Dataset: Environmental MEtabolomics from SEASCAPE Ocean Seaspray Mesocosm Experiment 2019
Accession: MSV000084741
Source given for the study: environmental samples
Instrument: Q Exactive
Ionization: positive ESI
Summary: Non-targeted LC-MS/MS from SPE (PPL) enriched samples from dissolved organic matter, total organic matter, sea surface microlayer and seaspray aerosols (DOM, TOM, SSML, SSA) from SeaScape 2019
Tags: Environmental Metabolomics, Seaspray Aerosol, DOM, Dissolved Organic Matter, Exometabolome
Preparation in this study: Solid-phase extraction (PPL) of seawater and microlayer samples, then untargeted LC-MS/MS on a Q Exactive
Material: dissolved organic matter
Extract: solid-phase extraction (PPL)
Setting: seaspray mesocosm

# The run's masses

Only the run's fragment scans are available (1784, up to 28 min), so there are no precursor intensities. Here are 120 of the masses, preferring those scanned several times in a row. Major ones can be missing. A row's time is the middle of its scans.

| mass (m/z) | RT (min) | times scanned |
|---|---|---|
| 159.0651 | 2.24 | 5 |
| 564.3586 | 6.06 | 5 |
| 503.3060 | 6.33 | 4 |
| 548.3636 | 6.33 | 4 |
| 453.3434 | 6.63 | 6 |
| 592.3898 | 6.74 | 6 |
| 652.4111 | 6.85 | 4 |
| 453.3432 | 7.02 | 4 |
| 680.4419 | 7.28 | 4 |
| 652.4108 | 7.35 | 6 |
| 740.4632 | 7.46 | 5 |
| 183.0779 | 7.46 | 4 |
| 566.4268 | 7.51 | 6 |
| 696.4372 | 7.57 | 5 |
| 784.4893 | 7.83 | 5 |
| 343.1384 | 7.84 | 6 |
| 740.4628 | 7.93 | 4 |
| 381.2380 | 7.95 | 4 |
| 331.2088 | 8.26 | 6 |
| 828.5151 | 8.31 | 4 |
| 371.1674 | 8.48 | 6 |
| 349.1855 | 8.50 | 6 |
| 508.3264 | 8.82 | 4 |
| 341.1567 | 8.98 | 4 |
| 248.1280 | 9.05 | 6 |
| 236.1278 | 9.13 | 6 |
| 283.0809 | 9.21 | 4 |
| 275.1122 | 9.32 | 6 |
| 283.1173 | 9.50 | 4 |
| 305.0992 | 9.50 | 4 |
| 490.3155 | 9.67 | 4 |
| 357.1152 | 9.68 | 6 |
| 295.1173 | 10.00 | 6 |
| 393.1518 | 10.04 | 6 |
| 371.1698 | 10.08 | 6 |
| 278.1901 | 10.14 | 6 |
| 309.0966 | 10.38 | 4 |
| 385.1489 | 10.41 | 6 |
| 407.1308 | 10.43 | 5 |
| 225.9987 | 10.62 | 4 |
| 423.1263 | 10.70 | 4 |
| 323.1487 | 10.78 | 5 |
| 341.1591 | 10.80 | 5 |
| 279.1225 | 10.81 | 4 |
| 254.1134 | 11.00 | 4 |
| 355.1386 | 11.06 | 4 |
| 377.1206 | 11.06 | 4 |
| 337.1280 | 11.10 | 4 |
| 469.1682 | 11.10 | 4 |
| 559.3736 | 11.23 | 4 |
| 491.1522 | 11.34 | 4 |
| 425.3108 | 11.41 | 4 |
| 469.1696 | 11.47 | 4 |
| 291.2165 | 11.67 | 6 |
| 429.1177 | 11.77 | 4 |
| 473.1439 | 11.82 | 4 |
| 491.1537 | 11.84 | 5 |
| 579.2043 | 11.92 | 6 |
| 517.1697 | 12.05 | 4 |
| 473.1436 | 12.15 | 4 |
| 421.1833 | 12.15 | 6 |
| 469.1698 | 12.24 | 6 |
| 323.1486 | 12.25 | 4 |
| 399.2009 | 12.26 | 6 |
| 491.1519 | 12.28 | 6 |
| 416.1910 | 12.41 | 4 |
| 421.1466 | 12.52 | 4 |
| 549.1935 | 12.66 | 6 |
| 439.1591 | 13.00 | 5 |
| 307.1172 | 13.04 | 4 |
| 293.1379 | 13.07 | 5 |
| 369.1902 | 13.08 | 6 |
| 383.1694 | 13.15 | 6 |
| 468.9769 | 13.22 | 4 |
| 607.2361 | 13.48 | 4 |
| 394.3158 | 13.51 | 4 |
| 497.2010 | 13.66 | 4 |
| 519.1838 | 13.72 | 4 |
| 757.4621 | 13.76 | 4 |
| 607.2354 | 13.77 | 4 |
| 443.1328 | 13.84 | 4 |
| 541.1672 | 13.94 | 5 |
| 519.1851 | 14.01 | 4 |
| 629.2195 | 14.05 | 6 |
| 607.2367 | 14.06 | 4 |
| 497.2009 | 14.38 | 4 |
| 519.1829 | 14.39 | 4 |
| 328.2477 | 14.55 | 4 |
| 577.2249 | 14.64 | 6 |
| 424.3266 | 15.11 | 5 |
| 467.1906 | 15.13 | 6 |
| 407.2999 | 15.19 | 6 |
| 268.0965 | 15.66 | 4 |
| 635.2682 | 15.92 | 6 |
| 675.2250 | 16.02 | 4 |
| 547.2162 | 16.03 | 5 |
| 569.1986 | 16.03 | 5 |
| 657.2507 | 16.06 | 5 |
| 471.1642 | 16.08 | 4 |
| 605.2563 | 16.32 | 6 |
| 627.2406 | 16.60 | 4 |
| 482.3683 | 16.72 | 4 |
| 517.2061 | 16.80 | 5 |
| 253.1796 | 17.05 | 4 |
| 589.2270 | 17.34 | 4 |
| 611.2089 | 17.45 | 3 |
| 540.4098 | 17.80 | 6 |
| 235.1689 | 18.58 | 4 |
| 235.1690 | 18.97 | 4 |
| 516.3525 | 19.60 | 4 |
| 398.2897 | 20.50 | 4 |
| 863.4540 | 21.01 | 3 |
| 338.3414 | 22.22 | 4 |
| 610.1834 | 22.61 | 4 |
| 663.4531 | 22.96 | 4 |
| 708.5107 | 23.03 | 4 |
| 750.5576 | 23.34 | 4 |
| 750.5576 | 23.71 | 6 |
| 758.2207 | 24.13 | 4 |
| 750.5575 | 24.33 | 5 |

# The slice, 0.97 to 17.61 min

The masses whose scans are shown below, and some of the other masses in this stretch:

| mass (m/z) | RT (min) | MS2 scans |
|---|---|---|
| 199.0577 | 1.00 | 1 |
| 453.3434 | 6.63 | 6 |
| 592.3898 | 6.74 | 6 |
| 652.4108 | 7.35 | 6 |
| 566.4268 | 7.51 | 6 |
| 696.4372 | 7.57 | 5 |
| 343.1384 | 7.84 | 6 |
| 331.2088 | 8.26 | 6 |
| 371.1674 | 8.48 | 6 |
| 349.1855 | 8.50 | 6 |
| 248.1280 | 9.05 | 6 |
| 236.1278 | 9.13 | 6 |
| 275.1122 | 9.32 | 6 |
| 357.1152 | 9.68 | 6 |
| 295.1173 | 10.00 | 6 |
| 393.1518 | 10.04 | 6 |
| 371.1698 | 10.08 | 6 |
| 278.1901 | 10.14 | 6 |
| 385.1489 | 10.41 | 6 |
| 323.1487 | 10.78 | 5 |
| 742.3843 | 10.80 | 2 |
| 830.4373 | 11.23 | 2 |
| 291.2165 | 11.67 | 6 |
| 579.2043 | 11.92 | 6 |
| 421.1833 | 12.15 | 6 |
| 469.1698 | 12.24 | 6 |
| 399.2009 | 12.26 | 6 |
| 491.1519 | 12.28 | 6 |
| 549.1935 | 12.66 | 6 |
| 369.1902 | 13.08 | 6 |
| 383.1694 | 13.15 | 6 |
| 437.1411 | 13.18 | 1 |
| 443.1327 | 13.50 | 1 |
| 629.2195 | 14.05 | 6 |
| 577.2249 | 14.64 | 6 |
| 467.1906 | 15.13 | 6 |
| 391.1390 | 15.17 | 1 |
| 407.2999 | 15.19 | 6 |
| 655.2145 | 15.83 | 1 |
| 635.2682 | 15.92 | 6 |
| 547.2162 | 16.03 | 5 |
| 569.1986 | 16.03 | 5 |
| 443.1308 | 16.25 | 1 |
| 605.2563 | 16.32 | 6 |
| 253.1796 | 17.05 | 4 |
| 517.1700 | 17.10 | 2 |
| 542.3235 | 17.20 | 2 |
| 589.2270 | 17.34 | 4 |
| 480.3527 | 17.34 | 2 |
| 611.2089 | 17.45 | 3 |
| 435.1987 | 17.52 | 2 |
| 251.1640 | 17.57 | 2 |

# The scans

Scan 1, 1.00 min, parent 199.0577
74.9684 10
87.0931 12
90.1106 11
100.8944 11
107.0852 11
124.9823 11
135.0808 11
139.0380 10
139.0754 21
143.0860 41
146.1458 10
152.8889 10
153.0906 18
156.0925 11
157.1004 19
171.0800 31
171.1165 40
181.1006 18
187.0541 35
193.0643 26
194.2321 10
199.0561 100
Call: No annotation.

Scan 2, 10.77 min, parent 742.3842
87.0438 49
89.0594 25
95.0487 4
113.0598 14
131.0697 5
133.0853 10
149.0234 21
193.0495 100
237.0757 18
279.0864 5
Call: Likely formula C33H56O17 ([M+NH4]+, ion C33H60NO17+).
Fragment ions: 87.0438: C4H7O2+ | 89.0594: C4H9O2+ | 95.0487: C6H7O+ | 113.0598: C6H9O2+ | 131.0697: C6H11O3+ | 133.0853: C6H13O3+ | 149.0234: C8H5O3+ | 193.0495: C10H9O4+ | 237.0757: C12H13O5+ | 279.0864: C14H15O6+

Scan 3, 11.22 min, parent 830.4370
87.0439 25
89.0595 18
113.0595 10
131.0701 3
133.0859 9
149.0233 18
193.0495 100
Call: Fragments with one fitting formula: 133.0859 C6H13O3+, 113.0595 C6H9O2+, 89.0595 C4H9O2+, 87.0439 C4H7O2+.

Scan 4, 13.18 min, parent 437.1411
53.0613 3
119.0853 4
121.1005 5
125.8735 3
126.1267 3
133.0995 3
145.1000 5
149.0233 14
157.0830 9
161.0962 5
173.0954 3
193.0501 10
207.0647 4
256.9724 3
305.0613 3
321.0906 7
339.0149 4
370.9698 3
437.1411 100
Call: Best ion formula, uncertain: C19H26NaO10+.
Ranked candidates for C19H26O10 [M+Na]+: COC(=O)CC1(O)C(C=C(C)C)C(C(=O)OC)C(=O)C(C(=O)OC)C1C(=O)OC: 0.16 | something else: 0.84
Fragment ions: 119.0853: C9H11+ | 121.1005: C9H13+ | 145.1000: C11H13+ | 149.0233: C8H5O3+ | 157.0830: C6H14NaO3+ | 161.0962: C11H13O+ | 173.0954: C12H13O+ | 193.0501: C10H9O4+ | 207.0647: C11H11O4+ | 437.1411: precursor

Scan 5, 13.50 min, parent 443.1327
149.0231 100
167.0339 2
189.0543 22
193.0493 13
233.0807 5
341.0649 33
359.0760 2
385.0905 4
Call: Best ion formula, uncertain: C23H23O9+.
Fragment ions: 149.0231: C8H5O3+ | 189.0543: C11H9O3+ | 193.0493: C10H9O4+ | 233.0807: C13H13O4+ | 341.0649: C18H13O7+ (C5H10O2 lost) | 385.0905: C20H17O8+ (C3H6O lost)

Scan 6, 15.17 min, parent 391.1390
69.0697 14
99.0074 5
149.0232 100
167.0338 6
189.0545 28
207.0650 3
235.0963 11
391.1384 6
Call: Likely formula C20H22O8 ([M+H]+, ion C20H23O8+).
Fragment ions: 69.0697: C5H9+ | 99.0074: C4H3O3+ | 149.0232: C8H5O3+ | 167.0338: C8H7O4+ | 189.0545: C11H9O3+ | 235.0963: C13H15O4+ (C7H8O4 lost) | 391.1384: precursor

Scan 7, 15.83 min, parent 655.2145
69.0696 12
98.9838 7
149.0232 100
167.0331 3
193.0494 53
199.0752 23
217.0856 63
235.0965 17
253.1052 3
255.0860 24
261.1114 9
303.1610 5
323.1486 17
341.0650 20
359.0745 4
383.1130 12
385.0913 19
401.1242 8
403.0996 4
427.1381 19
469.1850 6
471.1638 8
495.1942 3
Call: Fragments with one fitting formula: 69.0696 C5H9+. Ranked ion formulas (unconfirmed): C35H36NaO11+ 0.31.

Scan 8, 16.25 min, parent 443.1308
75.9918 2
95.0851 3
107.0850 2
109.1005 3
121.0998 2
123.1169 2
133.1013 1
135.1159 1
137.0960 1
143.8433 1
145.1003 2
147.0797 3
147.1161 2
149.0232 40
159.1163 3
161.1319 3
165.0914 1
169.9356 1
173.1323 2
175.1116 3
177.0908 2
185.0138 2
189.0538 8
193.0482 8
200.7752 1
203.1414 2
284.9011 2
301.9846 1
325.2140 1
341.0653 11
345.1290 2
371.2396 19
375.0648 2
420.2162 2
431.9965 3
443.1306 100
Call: Fragments with one fitting formula: 173.1323 C13H17+, 161.1319 C12H17+, 159.1163 C12H15+, 147.0797 C10H11O+, 107.0850 C8H11+, 95.0851 C7H11+.

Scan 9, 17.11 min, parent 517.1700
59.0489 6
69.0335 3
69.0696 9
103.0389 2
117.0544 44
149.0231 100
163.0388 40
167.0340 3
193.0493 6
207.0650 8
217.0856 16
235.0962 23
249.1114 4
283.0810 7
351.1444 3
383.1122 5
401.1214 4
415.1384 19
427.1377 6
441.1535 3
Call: Ion formula C26H29O11+; adduct and structure open.
Fragment ions: 59.0489: C3H7O+ | 69.0696: C5H9+ | 117.0544: C5H9O3+ | 149.0231: C8H5O3+ | 163.0388: C9H7O3+ | 193.0493: C10H9O4+ | 207.0650: C11H11O4+ | 217.0856: C13H13O3+ | 235.0962: C13H15O4+ | 249.1114: C14H17O4+ | 283.0810: C13H15O7+ | 383.1122: C21H19O7+ (C5H10O4 lost) | 415.1384: C22H23O8+ (C4H6O3 lost) | 427.1377: C23H23O8+ (C3H6O3 lost)

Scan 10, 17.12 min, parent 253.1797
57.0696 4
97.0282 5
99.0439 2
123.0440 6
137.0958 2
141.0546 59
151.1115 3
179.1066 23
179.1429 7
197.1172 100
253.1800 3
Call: Ion formula C15H25O3+; adduct and structure open.
Fragment ions: 97.0282: C5H5O2+ (C10H20O lost) | 123.0440: C7H7O2+ (C8H18O lost) | 141.0546: C7H9O3+ (C8H16 lost) | 179.1066: C11H15O2+ (C4H10O lost) | 179.1429: C12H19O+ (C3H6O2 lost) | 197.1172: C11H17O3+ (C4H8 lost) | 253.1800: precursor

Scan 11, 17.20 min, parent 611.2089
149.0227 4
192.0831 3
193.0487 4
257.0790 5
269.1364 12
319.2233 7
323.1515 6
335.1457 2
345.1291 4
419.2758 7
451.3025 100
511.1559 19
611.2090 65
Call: Best ion formula, uncertain: C30H36NaO12+. A better scan would help confirm this.

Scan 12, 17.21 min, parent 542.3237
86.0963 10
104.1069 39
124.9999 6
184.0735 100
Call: Fragments are those of a lysophosphatidylcholine. Mass fits LPC 20:5, C28H48NO7P, as [M+H]+.
Fragment ions: 86.0963: C5H12N+ | 104.1069: C5H14NO+ | 124.9999: C2H6O4P+ | 184.0735: C5H15NO4P+

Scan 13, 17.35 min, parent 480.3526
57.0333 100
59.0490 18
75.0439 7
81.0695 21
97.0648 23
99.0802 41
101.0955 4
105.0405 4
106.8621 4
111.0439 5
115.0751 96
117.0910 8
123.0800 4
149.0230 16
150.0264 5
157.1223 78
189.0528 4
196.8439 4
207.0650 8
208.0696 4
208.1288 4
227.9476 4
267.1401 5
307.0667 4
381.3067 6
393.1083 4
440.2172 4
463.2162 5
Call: Likely formula C24H46O8 ([M+NH4]+, ion C24H50NO8+).
Fragment ions: 57.0333: C3H5O+ | 59.0490: C3H7O+ | 75.0439: C3H7O2+ | 81.0695: C6H9+ | 97.0648: C6H9O+ | 99.0802: C6H11O+ | 111.0439: C6H7O2+ | 115.0751: C6H11O2+ | 117.0910: C6H13O2+ | 123.0800: C8H11O+ | 149.0230: C8H5O3+ | 157.1223: C9H17O2+ | 207.0650: C11H11O4+

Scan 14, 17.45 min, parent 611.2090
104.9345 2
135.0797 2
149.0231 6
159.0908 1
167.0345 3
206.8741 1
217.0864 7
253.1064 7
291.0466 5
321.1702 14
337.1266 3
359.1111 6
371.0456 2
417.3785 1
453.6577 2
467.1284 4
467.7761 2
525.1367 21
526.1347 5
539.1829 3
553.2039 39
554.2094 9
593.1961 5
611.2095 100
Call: Likely formula C30H36O12 ([M+Na]+, ion C30H36NaO12+).
Fragment ions: 135.0797: C9H11O+ | 149.0231: C8H5O3+ | 167.0345: C8H7O4+ | 217.0864: C13H13O3+ | 253.1064: C13H17O5+ | 291.0466: C12H12NaO7+ | 321.1702: C18H25O5+ | 337.1266: C17H21O7+ | 359.1111: C19H19O7+ | 553.2039: C28H34NaO10+ (C2H2O2 lost) | 611.2095: precursor

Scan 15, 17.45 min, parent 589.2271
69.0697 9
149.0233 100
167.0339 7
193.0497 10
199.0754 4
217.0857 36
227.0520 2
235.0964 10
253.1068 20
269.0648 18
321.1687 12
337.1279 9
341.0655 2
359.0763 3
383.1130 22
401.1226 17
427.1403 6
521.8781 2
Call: Best ion formula, uncertain: C30H37O12+.
Fragment ions: 69.0697: C5H9+ | 149.0233: C8H5O3+ | 167.0339: C8H7O4+ | 193.0497: C10H9O4+ | 199.0754: C13H11O2+ | 217.0857: C13H13O3+ | 235.0964: C13H15O4+ | 253.1068: C13H17O5+ | 269.0648: C12H13O7+ | 321.1687: C18H25O5+ | 337.1279: C17H21O7+ | 383.1130: C21H19O7+ | 401.1226: C21H21O8+ (C9H16O4 lost)

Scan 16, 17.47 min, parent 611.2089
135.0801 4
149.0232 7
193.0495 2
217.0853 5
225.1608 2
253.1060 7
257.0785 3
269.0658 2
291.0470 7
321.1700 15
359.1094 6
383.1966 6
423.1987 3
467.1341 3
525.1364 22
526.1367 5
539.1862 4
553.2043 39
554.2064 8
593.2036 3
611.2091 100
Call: Likely formula C30H36O12 ([M+Na]+, ion C30H36NaO12+).
Fragment ions: 135.0801: C9H11O+ | 149.0232: C8H5O3+ | 193.0495: C10H9O4+ | 217.0853: C13H13O3+ | 253.1060: C13H17O5+ | 257.0785: C13H14NaO4+ | 269.0658: C12H13O7+ | 291.0470: C12H12NaO7+ | 321.1700: C18H25O5+ | 359.1094: C17H20NaO7+ | 383.1966: C25H28NaO2+ | 467.1341: C25H23O9+ | 525.1364: C25H26NaO11+ (C5H10O lost) | 611.2091: precursor

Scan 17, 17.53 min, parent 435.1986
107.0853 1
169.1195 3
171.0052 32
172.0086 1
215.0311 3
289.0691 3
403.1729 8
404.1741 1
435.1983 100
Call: Likely formula C21H32O8 ([M+Na]+, ion C21H32NaO8+). Class: Benzene and substituted derivatives.
Fragment ions: 169.1195: C8H18NaO2+ | 215.0311: C10H8NaO4+ | 403.1729: C20H28NaO7+ (CH4O lost) | 435.1983: precursor

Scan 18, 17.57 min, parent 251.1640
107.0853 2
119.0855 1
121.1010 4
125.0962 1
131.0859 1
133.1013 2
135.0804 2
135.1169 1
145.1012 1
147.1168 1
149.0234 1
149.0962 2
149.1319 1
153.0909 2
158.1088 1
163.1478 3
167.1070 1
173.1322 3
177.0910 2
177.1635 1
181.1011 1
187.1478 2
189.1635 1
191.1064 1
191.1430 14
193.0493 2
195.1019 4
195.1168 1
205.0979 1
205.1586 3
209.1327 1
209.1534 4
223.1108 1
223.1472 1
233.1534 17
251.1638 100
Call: Likely formula C15H22O3 ([M+H]+, ion C15H23O3+).
Fragment ions: 107.0853: C8H11+ (C7H12O3 lost) | 119.0855: C9H11+ (C6H12O3 lost) | 121.1010: C9H13+ (C6H10O3 lost) | 133.1013: C10H13+ (C5H10O3 lost) | 135.0804: C9H11O+ (C6H12O2 lost) | 135.1169: C10H15+ (C5H8O3 lost) | 145.1012: C11H13+ (C4H10O3 lost) | 147.1168: C11H15+ (C4H8O3 lost) | 149.0962: C10H13O+ (C5H10O2 lost) | 149.1319: C11H17+ (C4H6O3 lost) | 153.0909: C9H13O2+ (C6H10O lost) | 163.1478: C12H19+ (C3H4O3 lost) | 167.1070: C10H15O2+ (C5H8O lost) | 173.1322: C13H17+ (C2H6O3 lost) | 177.0910: C11H13O2+ (C4H10O lost) | 177.1635: C13H21+ (C2H2O3 lost) | 187.1478: C14H19+ (CH2O2 + H2O lost) | 189.1635: C14H21+ (CH2O3 lost) | 191.1430: C13H19O+ (C2H4O2 lost) | 195.1019: C11H15O3+ (C4H8 lost) | 205.1586: C14H21O+ (CH2O2 lost) | 209.1534: C13H21O2+ (C2H2O lost) | 233.1534: C15H21O2+ (H2O lost) | 251.1638: precursor

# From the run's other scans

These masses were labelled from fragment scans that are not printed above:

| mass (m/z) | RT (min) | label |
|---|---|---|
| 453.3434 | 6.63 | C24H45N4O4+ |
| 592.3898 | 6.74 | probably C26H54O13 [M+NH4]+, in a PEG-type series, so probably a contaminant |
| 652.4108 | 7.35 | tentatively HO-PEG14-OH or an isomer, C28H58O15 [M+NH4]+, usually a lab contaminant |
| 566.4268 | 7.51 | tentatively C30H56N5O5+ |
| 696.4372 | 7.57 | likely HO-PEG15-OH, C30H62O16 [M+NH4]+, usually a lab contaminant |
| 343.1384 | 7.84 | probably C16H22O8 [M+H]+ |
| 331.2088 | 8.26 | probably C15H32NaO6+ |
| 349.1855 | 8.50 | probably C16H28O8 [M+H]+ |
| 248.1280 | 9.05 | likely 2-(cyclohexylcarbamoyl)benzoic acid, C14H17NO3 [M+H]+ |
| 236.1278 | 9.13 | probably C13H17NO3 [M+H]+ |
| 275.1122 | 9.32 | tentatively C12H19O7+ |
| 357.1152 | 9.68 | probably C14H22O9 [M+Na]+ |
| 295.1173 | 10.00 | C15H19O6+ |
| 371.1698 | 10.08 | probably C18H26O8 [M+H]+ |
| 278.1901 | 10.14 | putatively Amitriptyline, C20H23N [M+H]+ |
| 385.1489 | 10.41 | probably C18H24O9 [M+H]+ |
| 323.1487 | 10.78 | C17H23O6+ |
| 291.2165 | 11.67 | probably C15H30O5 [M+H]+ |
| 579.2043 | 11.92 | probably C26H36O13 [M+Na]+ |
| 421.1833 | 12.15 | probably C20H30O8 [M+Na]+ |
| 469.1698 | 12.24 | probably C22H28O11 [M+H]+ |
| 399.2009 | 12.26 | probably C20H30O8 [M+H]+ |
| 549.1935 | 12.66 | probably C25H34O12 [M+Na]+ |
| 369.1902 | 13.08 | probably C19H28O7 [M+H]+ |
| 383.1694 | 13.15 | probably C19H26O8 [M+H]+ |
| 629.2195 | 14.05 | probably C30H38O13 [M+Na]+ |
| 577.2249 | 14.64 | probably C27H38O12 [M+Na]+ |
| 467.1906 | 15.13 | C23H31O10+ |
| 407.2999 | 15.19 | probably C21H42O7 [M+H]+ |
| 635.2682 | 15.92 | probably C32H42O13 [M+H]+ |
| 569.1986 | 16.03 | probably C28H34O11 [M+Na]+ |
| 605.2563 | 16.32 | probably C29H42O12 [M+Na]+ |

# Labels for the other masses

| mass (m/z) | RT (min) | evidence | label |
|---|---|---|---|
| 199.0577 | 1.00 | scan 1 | unknown |
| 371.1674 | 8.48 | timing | probably [M+Na]+ of the molecule that gives 349.1855 (C16H28O8) |
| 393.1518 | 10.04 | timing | probably [M+Na]+ of the molecule that gives 371.1698 (C18H26O8) |
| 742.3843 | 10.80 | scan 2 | probably C33H56O17 [M+NH4]+ |
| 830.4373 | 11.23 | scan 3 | unknown |
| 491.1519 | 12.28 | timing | probably [M+Na]+ of the molecule that gives 469.1698 (C22H28O11) |
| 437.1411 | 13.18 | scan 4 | tentatively C19H26NaO10+ |
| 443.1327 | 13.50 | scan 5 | tentatively C23H23O9+ |
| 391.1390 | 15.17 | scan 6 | probably C20H22O8 [M+H]+ |
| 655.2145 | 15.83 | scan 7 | unknown |
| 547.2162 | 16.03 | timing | probably [M+H]+ of the molecule that gives 569.1986 (C28H34O11) |
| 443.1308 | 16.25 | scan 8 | unknown |
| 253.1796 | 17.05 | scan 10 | C15H25O3+ |
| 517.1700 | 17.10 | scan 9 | C26H29O11+ |
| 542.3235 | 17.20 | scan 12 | LPC 20:5, C28H48NO7P [M+H]+ |
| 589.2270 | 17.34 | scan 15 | tentatively C30H37O12+ |
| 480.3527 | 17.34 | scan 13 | probably C24H46O8 [M+NH4]+ |
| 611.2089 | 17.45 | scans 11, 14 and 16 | probably C30H36O12 [M+Na]+ |
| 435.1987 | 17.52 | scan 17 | probably C21H32O8 [M+Na]+ |
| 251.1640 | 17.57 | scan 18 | probably C15H22O3 [M+H]+ |

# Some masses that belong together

- At 8.50 min, 2 masses probably come from one molecule, C16H28O8: 349.1855 [M+H]+ and 371.1674 [M+Na]+.
- At 10.08 min, 2 masses probably come from one molecule, C18H26O8: 371.1698 [M+H]+ and 393.1518 [M+Na]+.
- At 12.24 min, 2 masses probably come from one molecule, C22H28O11: 469.1698 [M+H]+ and 491.1519 [M+Na]+.
- At 16.03 min, 2 masses probably come from one molecule, C28H34O11: 569.1986 [M+Na]+ and 547.2162 [M+H]+.